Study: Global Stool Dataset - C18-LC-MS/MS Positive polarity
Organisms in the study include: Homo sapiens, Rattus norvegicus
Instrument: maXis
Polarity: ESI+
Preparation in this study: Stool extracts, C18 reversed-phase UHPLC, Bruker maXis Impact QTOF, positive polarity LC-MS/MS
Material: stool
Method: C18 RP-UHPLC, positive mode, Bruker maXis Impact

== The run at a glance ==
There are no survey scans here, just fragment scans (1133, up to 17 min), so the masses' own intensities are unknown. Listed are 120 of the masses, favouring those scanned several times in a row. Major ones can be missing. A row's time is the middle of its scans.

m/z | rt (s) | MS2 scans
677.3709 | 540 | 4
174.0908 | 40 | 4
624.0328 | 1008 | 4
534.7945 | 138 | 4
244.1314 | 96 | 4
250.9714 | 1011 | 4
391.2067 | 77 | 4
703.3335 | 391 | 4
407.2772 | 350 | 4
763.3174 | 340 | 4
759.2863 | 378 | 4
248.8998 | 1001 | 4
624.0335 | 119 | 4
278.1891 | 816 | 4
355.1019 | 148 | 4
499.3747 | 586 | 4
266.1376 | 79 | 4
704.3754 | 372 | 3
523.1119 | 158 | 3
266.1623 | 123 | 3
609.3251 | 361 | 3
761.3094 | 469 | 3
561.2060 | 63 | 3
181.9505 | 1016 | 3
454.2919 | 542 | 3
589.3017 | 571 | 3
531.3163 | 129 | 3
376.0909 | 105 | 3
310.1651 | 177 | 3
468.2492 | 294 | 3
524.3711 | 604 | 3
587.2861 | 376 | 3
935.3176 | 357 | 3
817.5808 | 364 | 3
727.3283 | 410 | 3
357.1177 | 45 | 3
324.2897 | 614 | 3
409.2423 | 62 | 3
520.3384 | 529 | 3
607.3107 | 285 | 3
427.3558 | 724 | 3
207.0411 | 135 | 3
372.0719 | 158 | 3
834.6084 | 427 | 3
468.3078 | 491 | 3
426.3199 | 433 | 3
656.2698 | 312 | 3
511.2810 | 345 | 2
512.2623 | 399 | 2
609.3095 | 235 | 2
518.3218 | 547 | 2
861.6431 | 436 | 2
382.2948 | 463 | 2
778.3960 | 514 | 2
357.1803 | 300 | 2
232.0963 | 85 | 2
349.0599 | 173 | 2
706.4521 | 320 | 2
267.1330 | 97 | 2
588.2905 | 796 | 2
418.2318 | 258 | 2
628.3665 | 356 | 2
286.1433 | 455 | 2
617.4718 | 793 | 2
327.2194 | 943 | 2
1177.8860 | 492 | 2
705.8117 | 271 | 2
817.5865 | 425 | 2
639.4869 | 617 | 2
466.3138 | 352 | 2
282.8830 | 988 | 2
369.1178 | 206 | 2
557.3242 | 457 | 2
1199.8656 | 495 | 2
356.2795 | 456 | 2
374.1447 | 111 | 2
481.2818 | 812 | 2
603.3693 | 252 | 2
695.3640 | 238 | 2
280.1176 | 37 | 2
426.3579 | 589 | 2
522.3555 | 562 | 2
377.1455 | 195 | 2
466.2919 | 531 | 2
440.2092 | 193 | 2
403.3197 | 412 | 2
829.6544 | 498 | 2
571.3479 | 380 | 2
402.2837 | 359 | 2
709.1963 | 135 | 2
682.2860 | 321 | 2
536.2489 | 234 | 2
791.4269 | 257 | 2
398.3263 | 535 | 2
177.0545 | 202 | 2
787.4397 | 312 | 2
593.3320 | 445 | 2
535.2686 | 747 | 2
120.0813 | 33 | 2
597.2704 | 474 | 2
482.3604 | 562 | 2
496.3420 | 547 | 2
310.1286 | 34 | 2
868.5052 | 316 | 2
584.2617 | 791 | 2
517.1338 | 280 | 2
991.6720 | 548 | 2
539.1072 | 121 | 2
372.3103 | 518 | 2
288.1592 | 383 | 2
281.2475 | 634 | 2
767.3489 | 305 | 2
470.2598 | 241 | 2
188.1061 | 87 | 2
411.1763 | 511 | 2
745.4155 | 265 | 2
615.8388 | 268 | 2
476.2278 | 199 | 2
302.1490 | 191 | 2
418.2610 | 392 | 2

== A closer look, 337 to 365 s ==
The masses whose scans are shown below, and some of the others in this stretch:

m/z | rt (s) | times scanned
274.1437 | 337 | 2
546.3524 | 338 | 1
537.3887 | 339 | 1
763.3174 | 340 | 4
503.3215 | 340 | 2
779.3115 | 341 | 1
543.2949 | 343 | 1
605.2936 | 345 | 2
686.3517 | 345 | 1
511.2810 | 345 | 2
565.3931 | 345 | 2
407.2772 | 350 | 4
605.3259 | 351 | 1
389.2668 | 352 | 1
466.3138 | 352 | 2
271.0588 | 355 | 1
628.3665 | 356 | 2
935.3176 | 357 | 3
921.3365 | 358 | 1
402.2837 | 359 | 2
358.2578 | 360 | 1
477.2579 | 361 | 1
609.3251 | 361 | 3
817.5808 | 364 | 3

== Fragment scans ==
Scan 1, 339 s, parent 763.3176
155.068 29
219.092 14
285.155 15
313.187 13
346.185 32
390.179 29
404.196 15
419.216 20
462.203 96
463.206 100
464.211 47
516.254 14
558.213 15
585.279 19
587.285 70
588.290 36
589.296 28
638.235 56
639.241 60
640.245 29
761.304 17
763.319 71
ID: Precursor loses C6H8O6 to 587.285. No formula scored well. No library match.

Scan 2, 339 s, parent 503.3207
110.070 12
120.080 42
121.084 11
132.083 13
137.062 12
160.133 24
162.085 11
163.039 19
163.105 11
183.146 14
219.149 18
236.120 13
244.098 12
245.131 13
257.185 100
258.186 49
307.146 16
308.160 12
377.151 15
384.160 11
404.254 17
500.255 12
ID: Fragments with one fitting formula: 120.080 C8H10N+, 110.070 C5H8N3+. No formula scored well. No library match.

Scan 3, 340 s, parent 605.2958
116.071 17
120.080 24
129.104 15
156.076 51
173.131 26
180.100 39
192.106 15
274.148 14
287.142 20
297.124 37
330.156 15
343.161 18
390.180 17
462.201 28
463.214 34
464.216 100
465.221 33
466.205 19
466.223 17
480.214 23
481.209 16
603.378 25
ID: Tentative composition C33H41N4O7+. Confidence 0.53.
Assigned peaks:
  116.071: C5H10NO2+
  120.080: C8H10N+
  156.076: C6H10N3O2+
  180.100: C10H14NO2+
  287.142: C21H19O+
  297.124: C17H17N2O3+
  330.156: C18H22N2O4+•
  343.161: C14H23N4O6+
  390.180: C23H24N3O3+
  462.201: C26H28N3O5+
  463.214: C31H29NO3+•
  464.216: C26H30N3O5+

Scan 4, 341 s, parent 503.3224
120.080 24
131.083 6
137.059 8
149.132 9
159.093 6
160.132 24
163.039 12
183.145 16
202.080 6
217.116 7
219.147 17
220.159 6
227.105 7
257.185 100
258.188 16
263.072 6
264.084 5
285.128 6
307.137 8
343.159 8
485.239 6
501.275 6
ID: Fragments with one fitting formula: 149.132 C11H17+, 120.080 C8H10N+. No formula scored well. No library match.

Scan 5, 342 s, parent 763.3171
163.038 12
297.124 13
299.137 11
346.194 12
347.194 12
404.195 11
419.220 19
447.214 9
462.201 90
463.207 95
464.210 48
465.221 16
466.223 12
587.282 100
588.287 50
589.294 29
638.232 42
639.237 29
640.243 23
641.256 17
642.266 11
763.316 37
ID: Precursor loses C6H8O6 to 587.282. No formula scored well. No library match.

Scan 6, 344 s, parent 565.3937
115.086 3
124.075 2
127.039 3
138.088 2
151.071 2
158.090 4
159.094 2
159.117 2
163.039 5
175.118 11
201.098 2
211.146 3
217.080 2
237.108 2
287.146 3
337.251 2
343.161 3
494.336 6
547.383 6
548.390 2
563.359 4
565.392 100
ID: [M+H]+ of C30H52N4O6; probably Arg-CA, CC(CCC(=O)NC(CCCNC(=N)N)C(=O)O)C1CCC2C3C(O)CC4CC(O)CCC4(C)C3CC(O)C12C or a near isomer. Confidence 0.74. Likely class: Steroids and steroid derivatives.
Assigned peaks:
  115.086: C5H11N2O+
  124.075: C7H10NO+
  127.039: C6H7O3+
  138.088: C3H12N3O3+
  151.071: C4H11N2O4+
  163.039: C9H7O3+
  175.118: C6H15N4O2+
  201.098: C7H13N4O3+
  217.080: C8H13N2O5+
  237.108: C8H17N2O6+
  287.146: C12H21N3O5+•
  343.161: C14H23N4O6+
  494.336: C30H44N3O3+
  547.383: C30H51N4O5+ (loss of H2O)
  548.390: C30H52N4O5+•
  565.392: C30H53N4O6+ precursor
Candidates for C30H52N4O6 [M+H]+, with the chance of each:
  Arg-CA, CC(CCC(=O)NC(CCCNC(=N)N)C(=O)O)C1CCC2C3C(O)CC4CC(O)CCC4(C)C3CC(O)C12C: 10%
  something else: 90%

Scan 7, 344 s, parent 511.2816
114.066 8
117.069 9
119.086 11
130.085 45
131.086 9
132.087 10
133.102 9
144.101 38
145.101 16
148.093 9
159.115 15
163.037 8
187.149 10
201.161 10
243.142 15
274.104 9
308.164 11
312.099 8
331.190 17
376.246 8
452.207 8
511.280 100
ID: Tentative composition C26H43N2O6S+. This scan alone may not settle the call. Confidence 0.71.
Assigned peaks:
  117.069: C9H9+
  130.085: C6H12NO2+
  133.102: C10H13+
  144.101: C7H14NO2+
  145.101: C11H13+
  187.149: C14H19+
  243.142: C13H23O2S+
  331.190: C20H27O4+
  376.246: C22H34NO4+
  452.207: C23H34NO6S+ (loss of C3H9N)
  511.280: C26H43N2O6S+ precursor
Candidates for C26H42N2O6S [M+H]+, with the chance of each:
  Leukotriene d4 methyl ester, CCCCCC=CCC=CC=CC=CC(SCC(N)C(=O)NCC(=O)O)C(O)CCCC(=O)OC: 25%
  something else: 75%

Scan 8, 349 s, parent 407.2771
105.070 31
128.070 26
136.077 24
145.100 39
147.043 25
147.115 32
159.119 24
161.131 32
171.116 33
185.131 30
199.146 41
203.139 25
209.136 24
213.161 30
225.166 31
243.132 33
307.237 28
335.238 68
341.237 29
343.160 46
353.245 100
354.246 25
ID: The ion is C24H39O5+. Some main peaks are unassigned, so the spectrum may be mixed.

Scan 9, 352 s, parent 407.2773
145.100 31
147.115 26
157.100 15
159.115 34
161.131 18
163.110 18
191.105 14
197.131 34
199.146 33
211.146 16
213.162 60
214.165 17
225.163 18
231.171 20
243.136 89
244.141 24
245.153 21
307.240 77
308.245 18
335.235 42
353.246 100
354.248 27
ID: [M+H]+ of C24H38O5: 3-alpha-7-beta-12-keto, CC(CCC(=O)O)C1CCC2C3C(O)CC4CC(O)CCC4(C)C3CC(=O)C12C, or an isomer much like it.

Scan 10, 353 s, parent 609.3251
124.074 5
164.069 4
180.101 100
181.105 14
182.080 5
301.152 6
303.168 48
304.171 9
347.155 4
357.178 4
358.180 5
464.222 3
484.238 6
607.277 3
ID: C33H45N4O7+; most likely C33H44N4O7 as [M+H]+. No structure assigned. Confidence 0.84.
Assigned peaks:
  180.101: C10H14NO2+
  301.152: C17H21N2O3+
  303.168: C17H23N2O3+
  358.180: C24H24NO2+

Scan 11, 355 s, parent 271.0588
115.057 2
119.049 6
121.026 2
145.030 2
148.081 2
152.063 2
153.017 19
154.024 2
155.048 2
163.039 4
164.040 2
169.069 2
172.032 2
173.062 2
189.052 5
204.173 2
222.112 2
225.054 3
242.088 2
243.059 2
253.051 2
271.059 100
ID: The ion is C15H11O5+. Confidence 0.99.
Assigned peaks:
  119.049: C8H7O+
  153.017: C7H5O4+
  155.048: C11H7O+
  163.039: C9H7O3+
  225.054: C14H9O3+ (loss of CH2O2)
  271.059: C15H11O5+ precursor

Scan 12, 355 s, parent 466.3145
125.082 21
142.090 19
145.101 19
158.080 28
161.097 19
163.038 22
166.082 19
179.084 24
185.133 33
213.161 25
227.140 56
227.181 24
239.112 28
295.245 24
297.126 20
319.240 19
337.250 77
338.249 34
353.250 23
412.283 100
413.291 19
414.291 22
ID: The ion is C26H44NO6+.

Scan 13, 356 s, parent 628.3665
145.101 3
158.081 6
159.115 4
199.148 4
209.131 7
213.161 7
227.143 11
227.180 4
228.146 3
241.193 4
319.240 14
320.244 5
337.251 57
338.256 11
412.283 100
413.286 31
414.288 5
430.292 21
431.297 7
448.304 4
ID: C32H54NO11+; most likely C32H53NO11 as [M+H]+. No structure assigned. Confidence 0.94. Likely class: Steroids and steroid derivatives.
Assigned peaks:
  158.081: C7H12NO3+
  209.131: C16H17+
  227.143: C16H19O+
  319.240: C24H31+
  337.251: C24H33O+
  412.283: C23H40O6+•
  430.292: C26H40NO4+
Candidates for C32H53NO11 [M+H]+, with the chance of each:
  CC(CCC(=O)NCC(=O)O)C1CCC2C3C(O)CC4CC(OC5OC(CO)C(O)C(O)C5O)CCC4(C)C3CC(O)C12C (in silico): 8%
  CC(CCC(=O)NCC(=O)O)C1CCC2C3C(O)CC4CC(O)CCC4(C)C3CC(OC3OC(CO)C(O)C(O)C3O)C12C (in silico): 3%
  something else: 89%

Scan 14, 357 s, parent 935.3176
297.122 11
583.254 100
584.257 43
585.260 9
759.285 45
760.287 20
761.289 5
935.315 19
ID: Tentative composition C45H51N4O18+. Confidence 0.54.
Assigned peaks:
  297.122: C17H17N2O3+
  759.285: C39H43N4O12+
  935.315: C45H51N4O18+ precursor

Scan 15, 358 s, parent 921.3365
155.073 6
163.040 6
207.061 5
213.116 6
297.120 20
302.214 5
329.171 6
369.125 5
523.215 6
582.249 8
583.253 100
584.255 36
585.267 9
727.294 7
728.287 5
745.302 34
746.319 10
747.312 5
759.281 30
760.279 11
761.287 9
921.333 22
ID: Tentative composition C42H58NaO21+. Confidence 0.57.
Assigned peaks:
  163.040: C9H7O3+
  329.171: C18H26NaO4+
  745.302: C36H50NaO15+
  759.281: C36H48NaO16+
  760.279: C34H48O19+•
  921.333: C42H58NaO21+ precursor

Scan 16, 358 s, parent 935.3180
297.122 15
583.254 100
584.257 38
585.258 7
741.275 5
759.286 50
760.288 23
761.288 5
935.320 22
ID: Tentative composition C45H51N4O18+. Confidence 0.54.
Assigned peaks:
  297.122: C17H17N2O3+
  759.286: C39H43N4O12+
  935.320: C45H51N4O18+ precursor

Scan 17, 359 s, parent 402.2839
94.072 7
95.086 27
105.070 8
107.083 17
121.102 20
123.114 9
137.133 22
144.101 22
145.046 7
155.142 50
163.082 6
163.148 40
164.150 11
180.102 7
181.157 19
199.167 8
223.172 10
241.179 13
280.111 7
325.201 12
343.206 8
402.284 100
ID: C21H40NO6+; most likely C21H39NO6 as [M+H]+. No structure assigned. Confidence 0.83.
Assigned peaks:
  95.086: C7H11+
  105.070: C8H9+
  121.102: C9H13+
  144.101: C7H14NO2+
  155.142: C10H19O+
  163.148: C12H19+
  180.102: C10H14NO2+
  181.157: C12H21O+
  241.179: C14H25O3+
  325.201: C18H29O5+
  402.284: C21H40NO6+ precursor

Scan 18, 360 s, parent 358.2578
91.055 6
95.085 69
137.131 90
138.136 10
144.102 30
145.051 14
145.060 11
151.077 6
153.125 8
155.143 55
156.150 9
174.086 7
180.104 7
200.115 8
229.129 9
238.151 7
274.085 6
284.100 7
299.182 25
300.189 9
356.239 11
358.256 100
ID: Tentative composition C19H36NO5+. Confidence 0.52.
Assigned peaks:
  95.085: C7H11+
  137.131: C10H17+
  144.102: C7H14NO2+
  145.051: C9H7NO+•
  155.143: C10H19O+
  358.256: C19H36NO5+ precursor

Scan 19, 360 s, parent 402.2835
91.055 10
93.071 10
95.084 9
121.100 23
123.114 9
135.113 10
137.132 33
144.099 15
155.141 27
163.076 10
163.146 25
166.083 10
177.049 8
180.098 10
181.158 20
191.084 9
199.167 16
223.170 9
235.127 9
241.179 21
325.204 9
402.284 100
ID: The ion is C21H40NO6+. This scan alone may not settle the call.

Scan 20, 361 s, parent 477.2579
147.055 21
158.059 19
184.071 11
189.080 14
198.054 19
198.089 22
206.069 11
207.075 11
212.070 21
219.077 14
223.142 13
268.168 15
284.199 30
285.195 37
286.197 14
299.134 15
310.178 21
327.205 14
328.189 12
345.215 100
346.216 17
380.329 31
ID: C25H37N2O7+; most likely C25H36N2O7 as [M+H]+. No structure assigned. This scan alone may not settle the call. Confidence 0.76.
Assigned peaks:
  147.055: C8H7N2O+
  158.059: C10H8NO+
  198.054: C12H8NO2+
  198.089: C10H14O4+•
  206.069: C10H10N2O3+•
  207.075: C10H11N2O3+
  212.070: C13H10NO2+
  219.077: C11H11N2O3+
  223.142: C12H19N2O2+
  268.168: C18H22NO+
  284.199: C19H26NO+
  285.195: C18H25N2O+
  299.134: C14H21NO6+•
  310.178: C20H24NO2+
  327.205: C20H27N2O2+
  328.189: C20H26NO3+
  345.215: C20H29N2O3+

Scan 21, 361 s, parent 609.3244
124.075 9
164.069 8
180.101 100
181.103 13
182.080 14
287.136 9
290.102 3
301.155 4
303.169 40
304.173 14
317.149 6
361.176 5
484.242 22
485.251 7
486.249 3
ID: C33H45N4O7+; most likely C33H44N4O7 as [M+H]+. No structure assigned. Confidence 0.84.
Assigned peaks:
  124.075: C7H10NO+
  164.069: C9H10NO2+
  180.101: C10H14NO2+
  182.080: C9H12NO3+
  287.136: C16H19N2O3+
  301.155: C17H21N2O3+
  303.169: C17H23N2O3+
  317.149: C17H21N2O4+
  361.176: C19H25N2O5+
  484.242: C26H34N3O6+
  485.251: C28H37O7+

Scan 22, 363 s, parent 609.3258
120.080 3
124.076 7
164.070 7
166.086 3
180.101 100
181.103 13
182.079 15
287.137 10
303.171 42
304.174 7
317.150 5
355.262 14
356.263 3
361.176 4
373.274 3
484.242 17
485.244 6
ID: C33H45N4O7+; most likely C33H44N4O7 as [M+H]+. No structure assigned. Confidence 0.83.
Assigned peaks:
  124.076: C7H10NO+
  164.070: C9H10NO2+
  180.101: C10H14NO2+
  182.079: C7H10N4O2+•
  287.137: C16H19N2O3+
  303.171: C17H23N2O3+
  317.150: C17H21N2O4+
  355.262: C24H35O2+
  484.242: C26H34N3O6+

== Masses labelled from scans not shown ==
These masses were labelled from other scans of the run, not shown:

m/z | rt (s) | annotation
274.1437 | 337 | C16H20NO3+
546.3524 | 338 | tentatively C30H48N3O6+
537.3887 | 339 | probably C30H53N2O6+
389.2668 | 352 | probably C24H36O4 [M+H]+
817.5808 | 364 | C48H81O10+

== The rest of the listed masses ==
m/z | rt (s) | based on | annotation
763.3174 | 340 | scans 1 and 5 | no label
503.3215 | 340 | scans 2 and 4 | no label
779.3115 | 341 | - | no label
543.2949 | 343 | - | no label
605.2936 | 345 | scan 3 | tentatively C33H41N4O7+
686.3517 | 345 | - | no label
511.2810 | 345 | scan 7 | tentatively C26H43N2O6S+
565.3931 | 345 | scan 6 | likely Arg-CA or an isomer, C30H52N4O6 [M+H]+
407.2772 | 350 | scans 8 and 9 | likely 3-alpha-7-beta-12-keto or an isomer, C24H38O5 [M+H]+
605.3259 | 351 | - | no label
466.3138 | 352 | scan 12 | probably C26H44NO6+
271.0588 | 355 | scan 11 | C15H11O5+
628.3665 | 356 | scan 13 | probably C32H53NO11 [M+H]+
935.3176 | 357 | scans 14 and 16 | tentatively C45H51N4O18+
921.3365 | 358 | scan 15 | tentatively C42H58NaO21+
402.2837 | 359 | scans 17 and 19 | probably C21H39NO6 [M+H]+
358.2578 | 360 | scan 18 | tentatively C19H36NO5+
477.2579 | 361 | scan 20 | probably C25H36N2O7 [M+H]+
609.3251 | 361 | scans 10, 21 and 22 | probably C33H44N4O7 [M+H]+